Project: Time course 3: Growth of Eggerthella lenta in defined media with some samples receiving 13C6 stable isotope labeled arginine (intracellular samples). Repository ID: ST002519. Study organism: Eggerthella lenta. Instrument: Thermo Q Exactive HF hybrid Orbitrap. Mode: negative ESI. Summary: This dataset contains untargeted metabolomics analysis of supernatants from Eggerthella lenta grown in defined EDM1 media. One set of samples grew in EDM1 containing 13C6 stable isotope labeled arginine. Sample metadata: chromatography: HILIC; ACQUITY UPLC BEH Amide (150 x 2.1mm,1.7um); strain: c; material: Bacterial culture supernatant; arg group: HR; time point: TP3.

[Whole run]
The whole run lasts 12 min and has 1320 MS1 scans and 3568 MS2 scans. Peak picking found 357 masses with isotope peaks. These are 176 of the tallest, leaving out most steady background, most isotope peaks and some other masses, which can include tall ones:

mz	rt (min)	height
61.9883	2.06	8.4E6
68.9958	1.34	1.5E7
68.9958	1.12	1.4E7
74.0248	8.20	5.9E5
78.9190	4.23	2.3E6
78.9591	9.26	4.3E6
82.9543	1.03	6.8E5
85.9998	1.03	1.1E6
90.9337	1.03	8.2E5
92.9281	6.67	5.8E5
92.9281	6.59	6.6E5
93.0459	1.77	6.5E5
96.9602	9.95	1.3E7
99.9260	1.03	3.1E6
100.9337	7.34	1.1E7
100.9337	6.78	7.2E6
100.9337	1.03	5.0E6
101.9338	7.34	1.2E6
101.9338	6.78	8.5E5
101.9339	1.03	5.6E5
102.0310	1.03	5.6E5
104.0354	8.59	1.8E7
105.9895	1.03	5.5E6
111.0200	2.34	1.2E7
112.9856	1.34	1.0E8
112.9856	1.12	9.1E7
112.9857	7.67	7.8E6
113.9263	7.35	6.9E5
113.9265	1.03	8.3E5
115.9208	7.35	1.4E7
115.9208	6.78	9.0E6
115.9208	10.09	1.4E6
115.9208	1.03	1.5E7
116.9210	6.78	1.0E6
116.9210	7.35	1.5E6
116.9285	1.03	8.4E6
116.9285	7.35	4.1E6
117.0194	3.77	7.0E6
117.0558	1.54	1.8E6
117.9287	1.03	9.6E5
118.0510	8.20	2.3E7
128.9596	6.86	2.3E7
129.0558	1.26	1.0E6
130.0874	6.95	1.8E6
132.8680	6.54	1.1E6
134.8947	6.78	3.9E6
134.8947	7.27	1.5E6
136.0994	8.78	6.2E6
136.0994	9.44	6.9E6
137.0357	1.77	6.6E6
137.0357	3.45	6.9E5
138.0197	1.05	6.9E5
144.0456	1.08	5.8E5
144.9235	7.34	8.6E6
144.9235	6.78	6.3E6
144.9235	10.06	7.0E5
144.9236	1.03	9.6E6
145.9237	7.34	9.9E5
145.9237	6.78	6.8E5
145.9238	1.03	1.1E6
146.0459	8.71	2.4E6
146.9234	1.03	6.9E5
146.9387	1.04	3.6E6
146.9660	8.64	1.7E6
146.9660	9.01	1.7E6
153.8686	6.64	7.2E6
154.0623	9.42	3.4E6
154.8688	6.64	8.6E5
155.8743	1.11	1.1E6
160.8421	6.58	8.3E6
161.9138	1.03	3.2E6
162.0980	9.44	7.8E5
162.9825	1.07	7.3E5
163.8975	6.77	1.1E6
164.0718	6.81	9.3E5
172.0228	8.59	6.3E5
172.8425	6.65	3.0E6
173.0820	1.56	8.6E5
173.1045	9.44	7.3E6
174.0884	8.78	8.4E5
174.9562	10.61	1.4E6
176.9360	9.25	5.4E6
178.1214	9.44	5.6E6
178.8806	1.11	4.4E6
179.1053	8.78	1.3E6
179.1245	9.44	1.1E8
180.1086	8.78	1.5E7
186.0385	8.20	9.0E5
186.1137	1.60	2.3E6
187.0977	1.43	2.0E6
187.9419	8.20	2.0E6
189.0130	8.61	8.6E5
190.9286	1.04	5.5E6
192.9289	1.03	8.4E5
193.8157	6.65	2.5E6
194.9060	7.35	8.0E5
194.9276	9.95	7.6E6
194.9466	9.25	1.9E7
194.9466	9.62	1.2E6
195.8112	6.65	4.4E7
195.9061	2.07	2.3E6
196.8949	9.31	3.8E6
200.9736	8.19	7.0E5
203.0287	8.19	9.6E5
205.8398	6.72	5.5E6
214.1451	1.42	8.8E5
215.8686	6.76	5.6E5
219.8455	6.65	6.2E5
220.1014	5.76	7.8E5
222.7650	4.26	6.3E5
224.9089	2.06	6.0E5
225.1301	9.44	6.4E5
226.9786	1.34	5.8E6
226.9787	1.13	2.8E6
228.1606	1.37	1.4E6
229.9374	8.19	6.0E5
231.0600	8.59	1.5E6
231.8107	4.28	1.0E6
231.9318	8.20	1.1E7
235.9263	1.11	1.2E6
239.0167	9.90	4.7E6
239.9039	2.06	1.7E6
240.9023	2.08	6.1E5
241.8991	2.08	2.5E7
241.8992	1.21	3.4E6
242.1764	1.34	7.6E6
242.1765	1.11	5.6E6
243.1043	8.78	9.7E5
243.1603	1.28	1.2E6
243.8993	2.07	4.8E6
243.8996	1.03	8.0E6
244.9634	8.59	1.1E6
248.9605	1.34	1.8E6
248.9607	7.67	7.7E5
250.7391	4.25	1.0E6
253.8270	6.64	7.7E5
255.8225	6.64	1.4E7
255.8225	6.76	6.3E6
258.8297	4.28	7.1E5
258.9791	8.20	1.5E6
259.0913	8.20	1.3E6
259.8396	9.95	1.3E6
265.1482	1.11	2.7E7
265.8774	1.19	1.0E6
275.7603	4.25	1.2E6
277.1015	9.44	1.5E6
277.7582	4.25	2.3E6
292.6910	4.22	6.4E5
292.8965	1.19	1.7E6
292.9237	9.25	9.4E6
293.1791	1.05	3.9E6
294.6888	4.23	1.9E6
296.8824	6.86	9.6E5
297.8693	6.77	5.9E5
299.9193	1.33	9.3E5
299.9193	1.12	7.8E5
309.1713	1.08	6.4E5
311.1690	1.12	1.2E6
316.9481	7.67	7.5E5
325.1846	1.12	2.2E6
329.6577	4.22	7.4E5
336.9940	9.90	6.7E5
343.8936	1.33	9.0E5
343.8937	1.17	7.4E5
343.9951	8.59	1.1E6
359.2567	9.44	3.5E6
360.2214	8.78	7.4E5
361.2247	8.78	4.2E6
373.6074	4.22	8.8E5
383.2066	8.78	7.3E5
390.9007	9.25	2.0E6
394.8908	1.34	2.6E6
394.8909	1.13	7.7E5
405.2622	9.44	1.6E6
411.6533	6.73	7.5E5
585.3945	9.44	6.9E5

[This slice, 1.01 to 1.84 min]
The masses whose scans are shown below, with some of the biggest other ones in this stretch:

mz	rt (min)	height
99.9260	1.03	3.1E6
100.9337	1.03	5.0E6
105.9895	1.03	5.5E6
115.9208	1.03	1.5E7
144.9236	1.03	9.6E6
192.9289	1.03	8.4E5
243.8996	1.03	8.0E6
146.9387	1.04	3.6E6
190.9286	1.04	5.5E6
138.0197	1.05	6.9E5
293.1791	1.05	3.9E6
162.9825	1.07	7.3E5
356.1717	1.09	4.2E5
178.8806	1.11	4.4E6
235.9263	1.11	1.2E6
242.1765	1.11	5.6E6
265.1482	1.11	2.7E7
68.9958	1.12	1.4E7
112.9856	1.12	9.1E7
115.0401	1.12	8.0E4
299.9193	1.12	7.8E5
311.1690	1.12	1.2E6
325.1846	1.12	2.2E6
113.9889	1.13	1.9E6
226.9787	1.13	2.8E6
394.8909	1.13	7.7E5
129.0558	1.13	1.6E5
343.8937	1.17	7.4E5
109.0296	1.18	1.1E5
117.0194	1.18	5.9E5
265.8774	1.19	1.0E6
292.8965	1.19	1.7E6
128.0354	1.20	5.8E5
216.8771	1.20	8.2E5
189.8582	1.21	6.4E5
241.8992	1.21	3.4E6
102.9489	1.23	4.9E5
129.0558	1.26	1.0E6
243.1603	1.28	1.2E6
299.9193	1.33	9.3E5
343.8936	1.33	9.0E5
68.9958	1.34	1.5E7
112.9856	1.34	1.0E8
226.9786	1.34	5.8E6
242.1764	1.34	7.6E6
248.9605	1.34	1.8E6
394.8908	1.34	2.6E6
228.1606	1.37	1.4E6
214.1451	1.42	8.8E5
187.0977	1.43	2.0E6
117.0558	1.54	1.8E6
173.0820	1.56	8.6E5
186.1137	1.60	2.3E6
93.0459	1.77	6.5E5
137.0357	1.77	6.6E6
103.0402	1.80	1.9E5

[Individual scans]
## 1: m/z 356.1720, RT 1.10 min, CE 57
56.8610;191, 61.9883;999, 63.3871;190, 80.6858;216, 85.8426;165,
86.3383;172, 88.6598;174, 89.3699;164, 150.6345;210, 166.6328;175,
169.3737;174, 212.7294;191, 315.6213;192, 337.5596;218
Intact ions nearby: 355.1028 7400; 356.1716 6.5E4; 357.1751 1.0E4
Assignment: Ion formula probably C17H26NO7-. A better scan would help confirm this. Some main peaks are unassigned, so the spectrum may be mixed.

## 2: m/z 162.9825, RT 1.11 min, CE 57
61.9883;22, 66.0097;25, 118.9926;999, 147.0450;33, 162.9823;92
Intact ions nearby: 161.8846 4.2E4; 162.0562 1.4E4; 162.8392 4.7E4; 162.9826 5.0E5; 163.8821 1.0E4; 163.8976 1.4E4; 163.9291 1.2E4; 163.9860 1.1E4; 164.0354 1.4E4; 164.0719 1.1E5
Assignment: Likely PFPrA, O=C(O)C(F)(F)C(F)(F)F (C3HF5O2, [M-H]-).
Peak assignments: 162.9823 C3F5O2- (precursor) | 118.9926 C2F5- (loss of CO2)
Structure candidates for C3HF5O2 [M-H]-, most likely first: PFPrA, O=C(O)C(F)(F)C(F)(F)F (85%) | other (15%)

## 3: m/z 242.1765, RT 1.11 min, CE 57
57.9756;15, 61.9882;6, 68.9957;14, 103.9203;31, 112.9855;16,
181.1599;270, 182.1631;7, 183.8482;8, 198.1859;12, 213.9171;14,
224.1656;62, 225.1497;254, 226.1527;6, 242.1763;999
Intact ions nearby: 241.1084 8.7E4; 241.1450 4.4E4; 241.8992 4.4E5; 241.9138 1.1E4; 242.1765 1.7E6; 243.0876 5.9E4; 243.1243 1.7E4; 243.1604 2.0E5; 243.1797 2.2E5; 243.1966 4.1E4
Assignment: Ion C13H24NO3-, likely [M-H]- of C13H25NO3; structure open. Likely class: Fatty Acyls.
Peak assignments: 242.1763 C13H24NO3- (precursor) | 225.1497 C13H21O3- (loss of NH3) | 224.1656 C13H22NO2- (loss of H2O) | 198.1859 C12H24NO- (loss of CO2) | 181.1599 C12H21O- (loss of CH3NO2)
Structure candidates for C13H25NO3 [M-H]-, most likely first: 13-amino-13-oxotridecanoic acid, NC(=O)CCCCCCCCCCCC(=O)O (in silico) (17%) | other (83%)

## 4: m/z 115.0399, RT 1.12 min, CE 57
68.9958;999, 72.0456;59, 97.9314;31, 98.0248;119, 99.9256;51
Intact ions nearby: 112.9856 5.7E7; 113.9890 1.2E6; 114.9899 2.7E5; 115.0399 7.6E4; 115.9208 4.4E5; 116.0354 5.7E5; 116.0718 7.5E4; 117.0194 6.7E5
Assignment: Ion formula probably C5H7O3-. Some main peaks are unassigned, so the spectrum may be mixed. The spectrum may be mixed.

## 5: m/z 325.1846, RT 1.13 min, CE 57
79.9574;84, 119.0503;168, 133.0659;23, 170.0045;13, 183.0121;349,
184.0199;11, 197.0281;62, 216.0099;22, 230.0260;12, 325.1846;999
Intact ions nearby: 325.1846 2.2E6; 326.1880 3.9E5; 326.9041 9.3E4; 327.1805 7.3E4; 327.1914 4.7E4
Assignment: Ion C18H29O3S-, likely [M-H]- of C18H30O3S; structure open. Likely class: Benzene and substituted derivatives.
Peak assignments: 325.1846 C18H29O3S- (precursor) | 197.0281 C9H9O3S- (loss of C9H20) | 183.0121 C8H7O3S- (loss of C10H22) | 133.0659 C9H9O- (loss of C9H20O2S) | 119.0503 C8H7O-
Structure candidates for C18H30O3S [M-H]-, most likely first: 4-dodecan-3-ylbenzenesulfonic acid, CCCCCCCCCC(CC)c1ccc(S(=O)(=O)O)cc1 (14%) | 2-dodecan-3-ylbenzenesulfonic acid, CCCCCCCCCC(CC)c1ccccc1S(=O)(=O)O (5%) | 4-dodecan-2-ylbenzenesulfonic acid, CCCCCCCCCCC(C)c1ccc(S(=O)(=O)O)cc1 (5%) | other (76%)

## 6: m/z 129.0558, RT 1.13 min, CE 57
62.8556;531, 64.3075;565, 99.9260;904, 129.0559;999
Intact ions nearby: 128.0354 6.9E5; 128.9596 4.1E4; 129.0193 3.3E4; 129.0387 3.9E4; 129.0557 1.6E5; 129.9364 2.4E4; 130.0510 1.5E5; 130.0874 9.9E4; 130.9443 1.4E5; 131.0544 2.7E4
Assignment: Ion formula C6H9O3-; adduct and structure open. A better scan would help confirm this.

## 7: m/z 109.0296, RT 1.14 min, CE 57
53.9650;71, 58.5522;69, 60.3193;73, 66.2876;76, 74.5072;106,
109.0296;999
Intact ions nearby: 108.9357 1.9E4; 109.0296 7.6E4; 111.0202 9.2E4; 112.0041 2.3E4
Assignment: Ion formula C6H5O2-; adduct and structure open. A better scan would help confirm this.

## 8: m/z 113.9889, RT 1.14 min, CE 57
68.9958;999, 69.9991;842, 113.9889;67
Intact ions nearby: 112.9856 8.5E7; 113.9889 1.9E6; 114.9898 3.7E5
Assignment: Likely Trifluoroacetic acid, O=C(O)C(F)(F)F (C2HF3O2, [M-H]-). Likely class: Carboxylic acids and derivatives. The selected precursor is its M+1 isotope peak.

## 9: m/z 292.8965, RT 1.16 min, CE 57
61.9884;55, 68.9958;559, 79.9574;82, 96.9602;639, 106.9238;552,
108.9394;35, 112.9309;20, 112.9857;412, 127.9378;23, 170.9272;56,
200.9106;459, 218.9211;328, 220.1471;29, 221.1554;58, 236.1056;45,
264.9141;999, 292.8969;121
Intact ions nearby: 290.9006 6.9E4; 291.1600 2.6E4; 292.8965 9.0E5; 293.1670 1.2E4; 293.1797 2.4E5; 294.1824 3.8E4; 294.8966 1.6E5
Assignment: Likely inorganic or metal-containing ion.

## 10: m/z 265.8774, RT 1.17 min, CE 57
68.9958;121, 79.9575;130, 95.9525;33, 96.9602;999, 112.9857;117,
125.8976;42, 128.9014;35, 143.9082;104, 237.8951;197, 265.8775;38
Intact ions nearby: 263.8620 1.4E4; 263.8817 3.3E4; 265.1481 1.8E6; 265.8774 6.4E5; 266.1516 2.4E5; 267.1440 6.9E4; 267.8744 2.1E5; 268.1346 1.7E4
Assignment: Likely inorganic or metal-containing ion. The spectrum may be mixed.

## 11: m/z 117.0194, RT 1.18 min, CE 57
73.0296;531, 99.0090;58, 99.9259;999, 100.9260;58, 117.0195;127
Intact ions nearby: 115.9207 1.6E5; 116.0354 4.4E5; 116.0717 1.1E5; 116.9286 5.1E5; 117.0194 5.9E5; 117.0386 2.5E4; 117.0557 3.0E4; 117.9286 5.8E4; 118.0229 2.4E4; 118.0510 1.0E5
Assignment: Likely Succinic acid, O=C(O)CCC(=O)O (C4H6O4, [M-H]-). The spectrum may be mixed.

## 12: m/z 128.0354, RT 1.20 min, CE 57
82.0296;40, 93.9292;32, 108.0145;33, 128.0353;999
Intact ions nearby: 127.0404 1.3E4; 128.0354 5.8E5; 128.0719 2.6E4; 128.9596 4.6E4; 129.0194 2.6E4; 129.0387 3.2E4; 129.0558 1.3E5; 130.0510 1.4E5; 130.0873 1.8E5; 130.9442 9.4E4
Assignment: Ion formula C5H6NO3-; adduct and structure open.

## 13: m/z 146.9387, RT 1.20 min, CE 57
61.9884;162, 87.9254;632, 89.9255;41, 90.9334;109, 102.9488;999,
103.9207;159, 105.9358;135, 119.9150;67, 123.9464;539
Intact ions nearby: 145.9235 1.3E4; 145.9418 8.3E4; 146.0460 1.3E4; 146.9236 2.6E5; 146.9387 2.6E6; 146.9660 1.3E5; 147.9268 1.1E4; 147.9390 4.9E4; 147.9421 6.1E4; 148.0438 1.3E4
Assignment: Likely inorganic or metal-containing ion.

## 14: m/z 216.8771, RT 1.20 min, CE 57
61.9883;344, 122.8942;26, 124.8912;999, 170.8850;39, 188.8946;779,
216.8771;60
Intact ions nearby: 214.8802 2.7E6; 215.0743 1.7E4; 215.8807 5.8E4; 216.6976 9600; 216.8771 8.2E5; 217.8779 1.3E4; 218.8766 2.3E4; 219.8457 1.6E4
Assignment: Likely inorganic or metal-containing ion.

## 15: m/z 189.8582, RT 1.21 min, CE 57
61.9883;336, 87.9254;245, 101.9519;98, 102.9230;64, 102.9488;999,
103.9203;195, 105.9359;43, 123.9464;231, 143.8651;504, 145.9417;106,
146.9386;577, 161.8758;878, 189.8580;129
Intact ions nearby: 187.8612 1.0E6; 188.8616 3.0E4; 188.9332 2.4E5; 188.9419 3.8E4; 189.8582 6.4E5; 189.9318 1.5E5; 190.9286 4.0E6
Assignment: Likely inorganic or metal-containing ion.

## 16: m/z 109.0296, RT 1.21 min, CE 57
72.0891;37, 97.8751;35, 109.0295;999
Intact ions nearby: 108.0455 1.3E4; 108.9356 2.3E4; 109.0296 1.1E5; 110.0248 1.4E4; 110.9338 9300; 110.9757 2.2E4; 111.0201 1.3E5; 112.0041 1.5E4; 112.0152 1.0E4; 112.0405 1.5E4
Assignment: Ion formula C6H5O2-; adduct and structure open. A better scan would help confirm this.

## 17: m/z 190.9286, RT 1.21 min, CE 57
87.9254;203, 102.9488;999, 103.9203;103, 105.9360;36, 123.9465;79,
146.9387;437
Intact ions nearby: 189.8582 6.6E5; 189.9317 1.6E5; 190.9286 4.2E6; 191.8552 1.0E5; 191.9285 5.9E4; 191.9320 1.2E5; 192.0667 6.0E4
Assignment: Likely inorganic or metal-containing ion.

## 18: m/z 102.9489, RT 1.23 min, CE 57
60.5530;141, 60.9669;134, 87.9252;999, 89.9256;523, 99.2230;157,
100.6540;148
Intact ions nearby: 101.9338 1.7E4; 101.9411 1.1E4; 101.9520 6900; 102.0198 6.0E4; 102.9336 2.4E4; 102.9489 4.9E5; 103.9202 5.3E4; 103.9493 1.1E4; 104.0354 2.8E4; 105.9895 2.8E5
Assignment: Likely inorganic or metal-containing ion. A better scan would help confirm this.

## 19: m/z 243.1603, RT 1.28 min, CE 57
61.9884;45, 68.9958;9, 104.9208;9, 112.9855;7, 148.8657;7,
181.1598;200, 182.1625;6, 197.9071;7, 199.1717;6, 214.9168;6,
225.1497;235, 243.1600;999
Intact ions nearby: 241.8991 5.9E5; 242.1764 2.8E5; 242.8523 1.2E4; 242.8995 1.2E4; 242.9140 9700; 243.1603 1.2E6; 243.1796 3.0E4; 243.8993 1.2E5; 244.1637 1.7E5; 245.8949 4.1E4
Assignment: Ion formula C13H23O4-; adduct and structure open. Likely class: Fatty Acyls.
Peak assignments: 243.1600 C13H23O4- (precursor) | 225.1497 C13H21O3- (loss of H2O) | 181.1598 C12H21O- (loss of CH2O3)

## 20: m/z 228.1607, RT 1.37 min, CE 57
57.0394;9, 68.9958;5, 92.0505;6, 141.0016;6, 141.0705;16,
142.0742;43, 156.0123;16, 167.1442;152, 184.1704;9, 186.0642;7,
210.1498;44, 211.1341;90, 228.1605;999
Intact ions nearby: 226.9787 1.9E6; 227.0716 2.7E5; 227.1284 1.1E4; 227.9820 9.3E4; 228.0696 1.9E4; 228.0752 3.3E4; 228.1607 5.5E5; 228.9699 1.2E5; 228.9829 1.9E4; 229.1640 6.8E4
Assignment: Ion C12H22NO3-, likely [M-H]- of C12H23NO3; structure open. Likely class: Fatty Acyls.
Peak assignments: 228.1605 C12H22NO3- (precursor) | 211.1341 C12H19O3- (loss of NH3) | 210.1498 C12H20NO2- (loss of H2O) | 184.1704 C11H22NO- (loss of CO2) | 167.1442 C11H19O- (loss of CH3NO2)
Structure candidates for C12H23NO3 [M-H]-, most likely first: 12-amino-12-oxododecanoic acid, NC(=O)CCCCCCCCCCC(=O)O (in silico) (17%) | other (83%)

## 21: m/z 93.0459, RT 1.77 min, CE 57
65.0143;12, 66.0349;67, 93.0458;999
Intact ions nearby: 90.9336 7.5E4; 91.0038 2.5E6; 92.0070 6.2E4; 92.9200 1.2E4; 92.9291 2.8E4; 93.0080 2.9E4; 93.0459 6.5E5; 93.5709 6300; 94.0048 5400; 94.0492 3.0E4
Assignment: Ion C5H5N2-, likely [M-H]- of C5H6N2; structure open.
Peak assignments: 93.0458 C5H5N2- (precursor) | 66.0349 C4H4N- (loss of HCN) | 65.0143 C3HN2- (loss of C2H4)

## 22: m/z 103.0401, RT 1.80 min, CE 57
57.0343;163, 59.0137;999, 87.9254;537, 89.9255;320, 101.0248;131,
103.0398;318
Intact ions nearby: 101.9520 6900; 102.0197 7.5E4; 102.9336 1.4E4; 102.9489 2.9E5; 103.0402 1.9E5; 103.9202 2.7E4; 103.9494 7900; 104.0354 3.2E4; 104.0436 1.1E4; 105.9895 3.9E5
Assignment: Ion formula C4H7O3-; adduct and structure open.
Peak assignments: 103.0398 C4H7O3- (precursor) | 59.0137 C2H3O2- (loss of C2H4O) | 57.0343 C3H5O- (loss of CH2O2)

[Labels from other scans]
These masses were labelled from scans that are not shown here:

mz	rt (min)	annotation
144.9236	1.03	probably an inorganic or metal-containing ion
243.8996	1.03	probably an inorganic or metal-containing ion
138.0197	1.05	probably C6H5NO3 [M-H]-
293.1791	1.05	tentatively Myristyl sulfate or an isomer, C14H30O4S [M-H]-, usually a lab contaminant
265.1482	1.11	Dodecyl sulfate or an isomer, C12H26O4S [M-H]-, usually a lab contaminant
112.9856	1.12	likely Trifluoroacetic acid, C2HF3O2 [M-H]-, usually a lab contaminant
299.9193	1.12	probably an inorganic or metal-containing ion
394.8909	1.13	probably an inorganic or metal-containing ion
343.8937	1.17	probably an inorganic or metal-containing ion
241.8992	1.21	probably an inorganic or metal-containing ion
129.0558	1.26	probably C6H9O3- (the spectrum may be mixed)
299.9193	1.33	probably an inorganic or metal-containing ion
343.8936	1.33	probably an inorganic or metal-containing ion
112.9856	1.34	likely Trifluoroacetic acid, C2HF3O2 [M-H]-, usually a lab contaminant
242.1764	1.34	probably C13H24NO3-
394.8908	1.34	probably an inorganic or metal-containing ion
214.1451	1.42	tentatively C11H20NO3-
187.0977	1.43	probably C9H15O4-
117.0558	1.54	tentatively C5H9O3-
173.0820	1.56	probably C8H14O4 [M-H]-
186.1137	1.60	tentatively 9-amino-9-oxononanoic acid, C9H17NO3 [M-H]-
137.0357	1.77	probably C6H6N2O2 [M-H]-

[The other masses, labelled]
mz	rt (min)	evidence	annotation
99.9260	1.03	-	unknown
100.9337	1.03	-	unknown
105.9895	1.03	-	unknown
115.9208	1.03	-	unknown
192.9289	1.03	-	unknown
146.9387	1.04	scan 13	probably an inorganic or metal-containing ion
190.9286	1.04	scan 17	probably an inorganic or metal-containing ion
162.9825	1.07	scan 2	likely PFPrA, C3HF5O2 [M-H]-
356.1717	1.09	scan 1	tentatively C17H26NO7- (the spectrum may be mixed)
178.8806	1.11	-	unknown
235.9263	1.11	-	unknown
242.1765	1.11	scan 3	probably C13H25NO3 [M-H]-
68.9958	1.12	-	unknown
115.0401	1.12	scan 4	tentatively C5H7O3- (the spectrum may be mixed)
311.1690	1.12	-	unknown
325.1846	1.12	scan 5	probably C18H30O3S [M-H]-
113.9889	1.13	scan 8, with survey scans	probably an isotope peak of 112.9856
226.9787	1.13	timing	probably [2M-H]- of the molecule that gives 112.9856 (likely Trifluoroacetic acid), usually a lab contaminant
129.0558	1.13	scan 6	probably C6H9O3-
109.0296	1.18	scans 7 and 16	probably C6H5O2-
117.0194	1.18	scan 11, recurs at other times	likely Succinic acid, C4H6O4 [M-H]- (the spectrum may be mixed) (perhaps background, or a peak's tail)
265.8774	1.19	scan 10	probably an inorganic or metal-containing ion
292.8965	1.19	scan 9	probably an inorganic or metal-containing ion
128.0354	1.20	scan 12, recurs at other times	probably C5H6NO3- (perhaps background, or a peak's tail)
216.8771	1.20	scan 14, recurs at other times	probably an inorganic or metal-containing ion (perhaps background, or a peak's tail)
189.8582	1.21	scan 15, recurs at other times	probably an inorganic or metal-containing ion (perhaps background, or a peak's tail)
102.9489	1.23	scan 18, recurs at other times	probably an inorganic or metal-containing ion (perhaps background, or a peak's tail)
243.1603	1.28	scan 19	C13H23O4-
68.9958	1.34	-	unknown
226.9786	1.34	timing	probably [2M-H]- of the molecule that gives 112.9856 (likely Trifluoroacetic acid), usually a lab contaminant
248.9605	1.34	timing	probably [2M+Na-2H]- of the molecule that gives 112.9856 (likely Trifluoroacetic acid), usually a lab contaminant
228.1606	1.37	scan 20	probably C12H23NO3 [M-H]-
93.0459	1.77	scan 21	probably C5H6N2 [M-H]-
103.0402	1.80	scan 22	C4H7O3-

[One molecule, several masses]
- At 1.12 min, 2 masses probably come from one molecule, likely Trifluoroacetic acid (C2HF3O2), usually a lab contaminant: 112.9856 [M-H]- and 226.9787 [2M-H]-.
- At 1.34 min, 3 masses probably come from one molecule, likely Trifluoroacetic acid (C2HF3O2), usually a lab contaminant: 112.9856 [M-H]-, 226.9786 [2M-H]- and 248.9605 [2M+Na-2H]-.